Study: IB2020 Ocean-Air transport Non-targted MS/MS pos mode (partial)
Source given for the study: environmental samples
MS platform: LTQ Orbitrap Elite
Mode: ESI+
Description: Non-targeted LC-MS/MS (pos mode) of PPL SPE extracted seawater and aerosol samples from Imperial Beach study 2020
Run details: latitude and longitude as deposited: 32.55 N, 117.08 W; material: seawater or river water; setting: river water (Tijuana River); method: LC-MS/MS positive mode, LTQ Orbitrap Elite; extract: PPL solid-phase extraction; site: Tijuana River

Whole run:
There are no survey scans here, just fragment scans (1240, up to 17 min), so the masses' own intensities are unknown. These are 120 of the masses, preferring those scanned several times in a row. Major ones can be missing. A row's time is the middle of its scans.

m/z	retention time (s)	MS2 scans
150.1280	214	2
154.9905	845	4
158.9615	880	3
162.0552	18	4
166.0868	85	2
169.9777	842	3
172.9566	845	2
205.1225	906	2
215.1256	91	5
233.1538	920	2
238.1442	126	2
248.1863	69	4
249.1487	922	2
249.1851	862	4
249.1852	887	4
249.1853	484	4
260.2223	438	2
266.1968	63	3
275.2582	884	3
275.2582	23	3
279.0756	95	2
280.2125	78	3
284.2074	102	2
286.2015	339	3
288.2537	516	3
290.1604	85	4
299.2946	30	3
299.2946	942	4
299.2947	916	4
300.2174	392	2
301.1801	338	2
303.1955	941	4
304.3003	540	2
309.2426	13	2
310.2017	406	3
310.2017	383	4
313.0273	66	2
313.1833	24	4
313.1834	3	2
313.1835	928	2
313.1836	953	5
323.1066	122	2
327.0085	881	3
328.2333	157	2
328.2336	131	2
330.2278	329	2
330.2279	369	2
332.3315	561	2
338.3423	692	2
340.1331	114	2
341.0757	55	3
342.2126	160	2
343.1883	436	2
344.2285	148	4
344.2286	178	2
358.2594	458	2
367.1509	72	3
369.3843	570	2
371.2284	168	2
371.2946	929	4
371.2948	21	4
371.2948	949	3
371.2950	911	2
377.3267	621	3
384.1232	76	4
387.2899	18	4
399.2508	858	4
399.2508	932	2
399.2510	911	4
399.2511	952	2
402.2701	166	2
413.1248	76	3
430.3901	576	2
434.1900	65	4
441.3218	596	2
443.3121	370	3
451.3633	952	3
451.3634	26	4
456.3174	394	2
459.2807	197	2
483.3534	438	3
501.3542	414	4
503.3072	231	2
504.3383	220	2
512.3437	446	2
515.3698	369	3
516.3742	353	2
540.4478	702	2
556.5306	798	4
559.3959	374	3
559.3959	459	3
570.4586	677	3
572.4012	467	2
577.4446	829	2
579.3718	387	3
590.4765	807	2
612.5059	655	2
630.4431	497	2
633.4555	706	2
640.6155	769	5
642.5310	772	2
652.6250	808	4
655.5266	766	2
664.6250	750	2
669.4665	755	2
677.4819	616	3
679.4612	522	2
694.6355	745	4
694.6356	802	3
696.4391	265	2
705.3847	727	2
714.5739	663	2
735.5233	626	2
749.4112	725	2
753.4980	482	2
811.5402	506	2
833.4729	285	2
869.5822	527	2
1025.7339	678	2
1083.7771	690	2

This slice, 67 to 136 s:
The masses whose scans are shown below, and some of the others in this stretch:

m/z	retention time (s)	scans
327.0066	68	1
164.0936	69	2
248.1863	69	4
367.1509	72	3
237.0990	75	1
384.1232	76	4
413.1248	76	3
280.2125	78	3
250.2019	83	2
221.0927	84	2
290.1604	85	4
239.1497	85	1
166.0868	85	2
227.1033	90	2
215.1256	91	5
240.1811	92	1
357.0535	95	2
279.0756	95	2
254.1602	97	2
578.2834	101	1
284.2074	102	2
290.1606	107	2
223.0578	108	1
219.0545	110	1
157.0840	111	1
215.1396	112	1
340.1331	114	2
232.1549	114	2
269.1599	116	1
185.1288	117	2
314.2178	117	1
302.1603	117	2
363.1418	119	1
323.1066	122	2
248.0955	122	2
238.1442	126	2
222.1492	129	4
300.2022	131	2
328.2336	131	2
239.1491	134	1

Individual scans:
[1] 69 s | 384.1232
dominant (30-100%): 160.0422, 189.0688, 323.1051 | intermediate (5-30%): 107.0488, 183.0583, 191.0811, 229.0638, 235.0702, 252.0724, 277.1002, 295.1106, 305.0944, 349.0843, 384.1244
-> Tentatively amoxicilloic acid, CC1(C)SC(C(NC(=O)C(N)c2ccc(O)cc2)C(=O)O)NC1C(=O)O or a related isomer (C16H21N3O6S, [M+H]+). (p = 0.52). Class: Carboxylic acids and derivatives.
Fragment ions: m/z 384.1244 precursor; m/z 349.0843 C16H17N2O5S+ (H2O + NH3 lost); m/z 323.1051 C15H19N2O4S+ (CH3NO2 lost); m/z 305.0944 C15H17N2O3S+ (CH5NO3 lost); m/z 295.1106 C14H19N2O3S+ (C2H3NO3 lost); m/z 277.1002 C14H17N2O2S+; m/z 235.0702 C11H11N2O4+; m/z 229.0638 C9H13N2O3S+; m/z 191.0811 C10H11N2O2+; m/z 183.0583 C8H11N2OS+; m/z 160.0422 C6H10NO2S+; m/z 107.0488 C7H7O+

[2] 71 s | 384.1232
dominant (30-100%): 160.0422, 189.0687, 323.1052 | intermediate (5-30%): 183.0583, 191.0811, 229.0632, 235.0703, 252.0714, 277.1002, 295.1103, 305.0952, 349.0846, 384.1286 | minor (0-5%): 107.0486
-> Tentatively amoxicilloic acid, CC1(C)SC(C(NC(=O)C(N)c2ccc(O)cc2)C(=O)O)NC1C(=O)O or a related isomer (C16H21N3O6S, [M+H]+). (p = 0.52). Class: Carboxylic acids and derivatives.
Fragment ions: m/z 349.0846 C16H17N2O5S+ (H2O + NH3 lost); m/z 323.1052 C15H19N2O4S+ (CH3NO2 lost); m/z 305.0952 C15H17N2O3S+ (CH5NO3 lost); m/z 295.1103 C14H19N2O3S+ (C2H3NO3 lost); m/z 277.1002 C14H17N2O2S+; m/z 235.0703 C11H11N2O4+; m/z 229.0632 C9H13N2O3S+; m/z 191.0811 C10H11N2O2+; m/z 183.0583 C8H11N2OS+; m/z 160.0422 C6H10NO2S+; m/z 107.0486 C7H7O+

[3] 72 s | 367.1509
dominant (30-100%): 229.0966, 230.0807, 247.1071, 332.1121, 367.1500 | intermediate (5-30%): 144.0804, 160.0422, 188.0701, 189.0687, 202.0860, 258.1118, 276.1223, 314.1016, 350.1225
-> [M+H]+ of C17H22N2O7; probably 1-beta-D-Glucopyranosyl-L-tryptophan, NC(Cc1cn(C2OC(CO)C(O)C(O)C2O)c2ccccc12)C(=O)O or a near isomer. (p = 0.73).
Fragment ions: m/z 367.1500 precursor; m/z 350.1225 C17H20NO7+ (NH3 lost); m/z 332.1121 C17H18NO6+ (H2O + NH3 lost); m/z 314.1016 C17H16NO5+ (2 H2O + NH3 lost); m/z 276.1223 C15H18NO4+ (C2H5NO3 lost); m/z 258.1118 C15H16NO3+; m/z 247.1071 C13H15N2O3+; m/z 230.0807 C13H12NO3+; m/z 229.0966 C13H13N2O2+; m/z 202.0860 C12H12NO2+; m/z 189.0687 C15H9+; m/z 188.0701 C11H10NO2+; m/z 144.0804 C10H10N+

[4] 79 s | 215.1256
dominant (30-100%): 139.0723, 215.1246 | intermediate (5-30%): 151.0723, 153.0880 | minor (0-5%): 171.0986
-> Tentatively 2-N,4-N-bis(methoxymethyl)-1,3,5-triazine-2,4,6-triamine, COCNc1nc(N)nc(NCOC)n1 or a related isomer (C7H14N6O2, [M+H]+). (p = 0.51)

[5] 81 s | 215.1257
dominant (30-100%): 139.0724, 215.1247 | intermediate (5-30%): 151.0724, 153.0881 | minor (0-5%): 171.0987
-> Tentatively 2-N,4-N-bis(methoxymethyl)-1,3,5-triazine-2,4,6-triamine, COCNc1nc(N)nc(NCOC)n1 or a related isomer (C7H14N6O2, [M+H]+). (p = 0.51)

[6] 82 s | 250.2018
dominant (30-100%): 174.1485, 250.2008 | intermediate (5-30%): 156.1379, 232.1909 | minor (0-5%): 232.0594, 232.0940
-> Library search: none. Candidate ion formulas, none certain: C12H28NO4+, score 0.79. Top candidate: [M+H]+ of C12H27NO4. If C12H28NO4+: fragments: 174.1485 C9H20NO2+, 156.1379 C9H18NO+. Precursor loses H2O to 232.1909.

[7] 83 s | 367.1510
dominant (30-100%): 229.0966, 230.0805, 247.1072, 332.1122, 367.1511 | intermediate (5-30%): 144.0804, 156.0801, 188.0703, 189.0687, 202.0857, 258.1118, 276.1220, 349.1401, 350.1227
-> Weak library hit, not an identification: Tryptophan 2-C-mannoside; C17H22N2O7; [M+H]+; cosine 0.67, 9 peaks. Candidate ion formulas, none certain: C17H23N2O7+, score 0.84. Top candidate: [M+H]+ of C17H22N2O7. If C17H23N2O7+: assigned ions: 350.1227 C17H20NO7+, 332.1122 C17H18NO6+, 276.1220 C15H18NO4+, 258.1118 C15H16NO3+, 247.1072 C13H15N2O3+, 230.0805 C13H12NO3+, 229.0966 C13H13N2O2+, 202.0857 C12H12NO2+, 189.0687 C15H9+, 188.0703 C11H10NO2+, 156.0801 C11H10N+, 144.0804 C10H10N+. Precursor loses NH3 to 350.1227, H2O + NH3 to 332.1122.

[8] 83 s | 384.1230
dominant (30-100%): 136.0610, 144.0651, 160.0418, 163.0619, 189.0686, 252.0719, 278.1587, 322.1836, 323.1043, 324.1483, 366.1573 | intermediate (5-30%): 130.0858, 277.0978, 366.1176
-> Ion C16H22N3O6S+, likely [M+H]+ of C16H21N3O6S; structure open. (p = 0.79). Class: Carboxylic acids and derivatives. A better scan would help confirm this.
Fragment ions: m/z 323.1043 C15H19N2O4S+ (CH3NO2 lost); m/z 163.0619 C9H9NO2+•; m/z 160.0418 C6H10NO2S+; m/z 144.0651 C6H10NO3+; m/z 130.0858 C6H12NO2+
Chance of each structure for C16H21N3O6S [M+H]+: amoxicilloic acid, CC1(C)SC(C(NC(=O)C(N)c2ccc(O)cc2)C(=O)O)NC1C(=O)O (42%); CC(C)(S)C(N=CC(NC(=O)C(N)c1ccc(O)cc1)C(=O)O)C(=O)O (4%); not listed (54%)

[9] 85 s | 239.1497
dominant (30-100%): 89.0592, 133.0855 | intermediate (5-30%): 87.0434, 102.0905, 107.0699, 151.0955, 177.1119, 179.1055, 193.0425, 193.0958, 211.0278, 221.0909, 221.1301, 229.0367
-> Ion C10H23O6+, likely [M+H]+ of C10H22O6; structure open. (p = 0.88).
Fragment ions: m/z 177.1119 C8H17O4+ (C2H6O2 lost); m/z 151.0955 C6H15O4+ (C4H8O2 lost); m/z 133.0855 C6H13O3+; m/z 107.0699 C4H11O3+; m/z 89.0592 C4H9O2+; m/z 87.0434 C4H7O2+
Chance of each structure for C10H22O6 [M+H]+: pentaethylene glycol, OCCOCCOCCOCCOCCO (43%); not listed (57%)

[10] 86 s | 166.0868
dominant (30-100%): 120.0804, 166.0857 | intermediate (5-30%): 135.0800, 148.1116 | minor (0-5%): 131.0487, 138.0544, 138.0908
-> Likely Phenylalanine, NC(Cc1ccccc1)C(=O)O (C9H11NO2, [M+H]+). (p = 0.79).
Fragment ions: m/z 166.0857 precursor; m/z 138.0908 C8H12NO+ (CO lost); m/z 138.0544 C7H8NO2+ (C2H4 lost); m/z 131.0487 C9H7O+ (H2O + NH3 lost); m/z 120.0804 C8H10N+ phenylalanine immonium
Chance of each structure for C9H11NO2 [M+H]+: Phenylalanine, NC(Cc1ccccc1)C(=O)O (79%); not listed (21%)

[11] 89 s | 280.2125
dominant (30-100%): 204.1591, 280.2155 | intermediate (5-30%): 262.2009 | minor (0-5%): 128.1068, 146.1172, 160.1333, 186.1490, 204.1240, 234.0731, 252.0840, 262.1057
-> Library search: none. Candidate ion formulas, none certain: C13H30NO5+, score 0.92. Top candidate: [M+H]+ of C13H29NO5. If C13H30NO5+: fragments: 262.2009 C13H28NO4+, 204.1591 C10H22NO3+, 186.1490 C10H20NO2+, 160.1333 C8H18NO2+, 146.1172 C7H16NO2+, 128.1068 C7H14NO+. Precursor loses H2O to 262.2009.

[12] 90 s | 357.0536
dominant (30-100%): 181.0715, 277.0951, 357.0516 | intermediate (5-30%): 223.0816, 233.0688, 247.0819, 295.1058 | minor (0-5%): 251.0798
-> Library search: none. No confident formula. Precursor loses SO3 to 277.0951.

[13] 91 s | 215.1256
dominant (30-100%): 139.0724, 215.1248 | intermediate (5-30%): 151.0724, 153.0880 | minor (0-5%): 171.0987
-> Tentatively 2-N,4-N-bis(methoxymethyl)-1,3,5-triazine-2,4,6-triamine, COCNc1nc(N)nc(NCOC)n1 or a related isomer (C7H14N6O2, [M+H]+). (p = 0.51)

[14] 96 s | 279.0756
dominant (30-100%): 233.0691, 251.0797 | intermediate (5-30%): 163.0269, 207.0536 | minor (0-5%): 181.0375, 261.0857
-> Reads as metal adduct ion. (p = 0.60)

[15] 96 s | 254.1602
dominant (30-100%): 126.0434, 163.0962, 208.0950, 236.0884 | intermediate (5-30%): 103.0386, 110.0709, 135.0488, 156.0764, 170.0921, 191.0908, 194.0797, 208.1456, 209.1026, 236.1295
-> The ion is C10H24NO6+. A better scan would help confirm this.

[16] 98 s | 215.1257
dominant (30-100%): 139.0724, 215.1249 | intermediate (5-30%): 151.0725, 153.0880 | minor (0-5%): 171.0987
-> Tentatively 2-N,4-N-bis(methoxymethyl)-1,3,5-triazine-2,4,6-triamine, COCNc1nc(N)nc(NCOC)n1 or a related isomer (C7H14N6O2, [M+H]+). (p = 0.51)

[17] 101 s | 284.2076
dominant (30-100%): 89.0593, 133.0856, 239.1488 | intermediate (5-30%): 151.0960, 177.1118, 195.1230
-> Tentatively 3,6,9,12,15-Pentaoxaheptadecan-1-ol, CCOCCOCCOCCOCCOCCO (C12H26O6, [M+NH4]+). (p = 0.54). Class: Organooxygen compounds.
Fragment ions: m/z 239.1488 C10H23O6+ (C2H7N lost); m/z 151.0960 C6H15O4+; m/z 133.0856 C6H13O3+; m/z 89.0593 C4H9O2+
Chance of each structure for C12H26O6 [M+NH4]+: 3,6,9,12,15-Pentaoxaheptadecan-1-ol, CCOCCOCCOCCOCCOCCO (54%); not listed (46%)

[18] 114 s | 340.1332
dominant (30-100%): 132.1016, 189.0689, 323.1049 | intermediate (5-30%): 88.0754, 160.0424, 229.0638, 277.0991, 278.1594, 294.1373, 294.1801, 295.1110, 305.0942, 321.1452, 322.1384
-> Ion C15H22N3O4S+, likely [M+H]+ of C15H21N3O4S; structure open. (p = 0.89). Class: Carboxylic acids and derivatives.
Fragment ions: m/z 323.1049 C15H19N2O4S+ (NH3 lost); m/z 305.0942 C15H17N2O3S+ (H2O + NH3 lost); m/z 295.1110 C14H19N2O3S+ (CH3NO lost); m/z 277.0991 C14H17N2O2S+ (CH5NO2 lost); m/z 229.0638 C9H13N2O3S+; m/z 189.0689 C7H13N2O2S+; m/z 160.0424 C6H10NO2S+; m/z 132.1016 C6H14NO2+; m/z 88.0754 C4H10NO+
Chance of each structure for C15H21N3O4S [M+H]+: CC1(C)SC(CNC(=O)C(N)c2ccc(O)cc2)NC1C(=O)O (49%); not listed (51%)

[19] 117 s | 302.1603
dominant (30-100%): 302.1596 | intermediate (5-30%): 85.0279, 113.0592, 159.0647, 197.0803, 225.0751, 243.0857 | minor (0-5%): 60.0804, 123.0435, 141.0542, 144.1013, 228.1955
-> Lipid: CAR 7:2;O2 (C14H23NO6, [M+H]+). Only the carbons, unsaturation and extra oxygens of the chain are known.
Fragment ions: m/z 302.1596 precursor; m/z 243.0857 C11H15O6+ (C3H9N lost); m/z 225.0751 C11H13O5+; m/z 197.0803 C10H13O4+; m/z 159.0647 C7H11O4+; m/z 144.1013 C7H14NO2+; m/z 141.0542 C7H9O3+; m/z 123.0435 C7H7O2+; m/z 113.0592 C6H9O2+; m/z 85.0279 C4H5O2+; m/z 60.0804 C3H10N+

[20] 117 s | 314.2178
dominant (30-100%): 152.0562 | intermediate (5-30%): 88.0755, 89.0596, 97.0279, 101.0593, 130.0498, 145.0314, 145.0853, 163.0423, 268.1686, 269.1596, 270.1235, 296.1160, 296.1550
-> Ion formula probably C13H32NO7+. A better scan would help confirm this.

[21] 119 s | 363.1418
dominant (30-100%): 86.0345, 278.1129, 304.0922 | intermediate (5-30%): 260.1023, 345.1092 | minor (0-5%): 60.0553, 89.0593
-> The ion is C12H28O10P+. A better scan would help confirm this.

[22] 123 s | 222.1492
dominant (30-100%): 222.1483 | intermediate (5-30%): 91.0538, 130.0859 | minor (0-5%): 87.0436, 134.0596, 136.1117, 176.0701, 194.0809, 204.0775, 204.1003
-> The ion is C13H20NO2+. (p = 1.00).
Fragment ions: m/z 222.1483 precursor; m/z 136.1117 C9H14N+ (C4H6O2 lost); m/z 134.0596 C8H8NO+ (C5H12O lost); m/z 130.0859 C6H12NO2+ (C7H8 lost); m/z 91.0538 C7H7+; m/z 87.0436 C4H7O2+

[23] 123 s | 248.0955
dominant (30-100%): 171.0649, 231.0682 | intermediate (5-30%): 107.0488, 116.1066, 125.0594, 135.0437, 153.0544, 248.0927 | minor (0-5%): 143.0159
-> Ion formula probably C10H18NO4S+. (p = 0.77).
Fragment ions: m/z 248.0927 precursor; m/z 231.0682 C10H15O4S+ (NH3 lost); m/z 171.0649 C8H11O4+ (C2H7NS lost); m/z 153.0544 C8H9O3+; m/z 143.0159 C6H7O2S+; m/z 135.0437 C8H7O2+; m/z 125.0594 C7H9O2+; m/z 107.0488 C7H7O+

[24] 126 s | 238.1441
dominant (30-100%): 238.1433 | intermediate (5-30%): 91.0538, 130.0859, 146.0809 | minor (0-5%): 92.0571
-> The ion is C13H20NO3+. (p = 0.99).
Fragment ions: m/z 238.1433 precursor; m/z 146.0809 C6H12NO3+ (C7H8 lost); m/z 130.0859 C6H12NO2+; m/z 91.0538 C7H7+

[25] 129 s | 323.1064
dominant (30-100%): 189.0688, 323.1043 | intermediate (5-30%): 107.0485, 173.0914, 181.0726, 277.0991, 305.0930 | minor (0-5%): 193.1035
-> Ion formula probably C15H19N2O4S+. (p = 0.66).
Fragment ions: m/z 323.1043 precursor; m/z 277.0991 C14H17N2O2S+ (CH2O2 lost); m/z 193.1035 C12H17S+; m/z 189.0688 C7H13N2O2S+; m/z 173.0914 C7H13N2O3+; m/z 107.0485 C7H7O+

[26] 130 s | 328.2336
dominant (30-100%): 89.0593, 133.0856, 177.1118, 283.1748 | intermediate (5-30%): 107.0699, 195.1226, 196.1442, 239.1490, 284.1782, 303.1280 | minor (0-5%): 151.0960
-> Ion C14H34NO7+, likely [M+NH4]+ of C14H30O7; structure open. (p = 0.88). Class: Organooxygen compounds.
Fragment ions: m/z 283.1748 C12H27O7+ (C2H7N lost); m/z 239.1490 C10H23O6+ (C4H11NO lost); m/z 195.1226 C8H19O5+; m/z 177.1118 C8H17O4+; m/z 151.0960 C6H15O4+; m/z 133.0856 C6H13O3+; m/z 107.0699 C4H11O3+; m/z 89.0593 C4H9O2+
Chance of each structure for C14H30O7 [M+NH4]+: CCOCCOCCOCCOCCOCCOCCO (61%); not listed (39%)

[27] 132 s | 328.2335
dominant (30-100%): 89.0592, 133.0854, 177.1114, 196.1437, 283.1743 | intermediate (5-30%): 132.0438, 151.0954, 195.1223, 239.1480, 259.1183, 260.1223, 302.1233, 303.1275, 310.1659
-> Ion C14H34NO7+, likely [M+NH4]+ of C14H30O7; structure open. (p = 0.85). Class: Organooxygen compounds.
Fragment ions: m/z 283.1743 C12H27O7+ (C2H7N lost); m/z 239.1480 C10H23O6+ (C4H11NO lost); m/z 195.1223 C8H19O5+; m/z 177.1114 C8H17O4+; m/z 151.0954 C6H15O4+; m/z 133.0854 C6H13O3+; m/z 89.0592 C4H9O2+
Chance of each structure for C14H30O7 [M+NH4]+: CCOCCOCCOCCOCCOCCOCCO (59%); not listed (41%)

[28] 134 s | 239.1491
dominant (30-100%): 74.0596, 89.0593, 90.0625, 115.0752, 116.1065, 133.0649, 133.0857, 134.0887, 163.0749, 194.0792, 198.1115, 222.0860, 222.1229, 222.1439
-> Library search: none. No confident formula. By mass alone: 133.0857 C6H13O3+, 116.1065 C6H14NO+, 89.0593 C4H9O2+, 74.0596 C3H8NO+. Possible markers: 133.0857 (polyethylene glycol unit), 89.0593 (polyethylene glycol unit).

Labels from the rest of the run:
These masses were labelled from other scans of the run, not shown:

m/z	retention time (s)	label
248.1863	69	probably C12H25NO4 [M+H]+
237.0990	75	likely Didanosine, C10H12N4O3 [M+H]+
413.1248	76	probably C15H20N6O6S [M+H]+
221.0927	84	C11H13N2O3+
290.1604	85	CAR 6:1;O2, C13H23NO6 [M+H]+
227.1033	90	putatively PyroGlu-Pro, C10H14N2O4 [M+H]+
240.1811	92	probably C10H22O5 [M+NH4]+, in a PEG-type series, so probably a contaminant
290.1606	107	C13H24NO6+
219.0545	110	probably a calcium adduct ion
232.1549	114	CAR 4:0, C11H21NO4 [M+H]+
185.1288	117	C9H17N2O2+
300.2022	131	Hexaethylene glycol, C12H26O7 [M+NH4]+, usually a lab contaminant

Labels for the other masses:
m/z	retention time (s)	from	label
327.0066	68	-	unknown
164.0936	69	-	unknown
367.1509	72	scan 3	likely 1-beta-D-Glucopyranosyl-L-tryptophan or an isomer, C17H22N2O7 [M+H]+
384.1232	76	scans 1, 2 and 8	tentatively amoxicilloic acid or an isomer, C16H21N3O6S [M+H]+
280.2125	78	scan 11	unknown
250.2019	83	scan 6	unknown
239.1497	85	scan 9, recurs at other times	probably C10H22O6 [M+H]+ (perhaps background, or a peak's tail)
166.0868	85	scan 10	likely Phenylalanine, C9H11NO2 [M+H]+
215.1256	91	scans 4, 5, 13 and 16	tentatively 2-N,4-N-bis(methoxymethyl)-1,3,5-triazine-2,4,6-triamine or an isomer, C7H14N6O2 [M+H]+, usually a lab contaminant
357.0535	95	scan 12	unknown
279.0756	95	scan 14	probably a metal adduct ion
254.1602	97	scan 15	probably C10H24NO6+
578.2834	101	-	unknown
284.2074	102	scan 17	tentatively 3,6,9,12,15-Pentaoxaheptadecan-1-ol, C12H26O6 [M+NH4]+, usually a lab contaminant
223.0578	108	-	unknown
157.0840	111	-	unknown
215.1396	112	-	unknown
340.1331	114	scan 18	probably C15H21N3O4S [M+H]+
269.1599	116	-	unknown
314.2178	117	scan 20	tentatively C13H32NO7+
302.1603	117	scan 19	CAR 7:2;O2, C14H23NO6 [M+H]+
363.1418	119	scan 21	probably C12H28O10P+
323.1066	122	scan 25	tentatively C15H19N2O4S+
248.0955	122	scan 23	tentatively C10H18NO4S+
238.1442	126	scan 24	C13H20NO3+
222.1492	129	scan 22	C13H20NO2+
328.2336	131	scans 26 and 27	probably C14H30O7 [M+NH4]+, in a PEG-type series, so probably a contaminant
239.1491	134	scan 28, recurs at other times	unknown (perhaps background, or a peak's tail)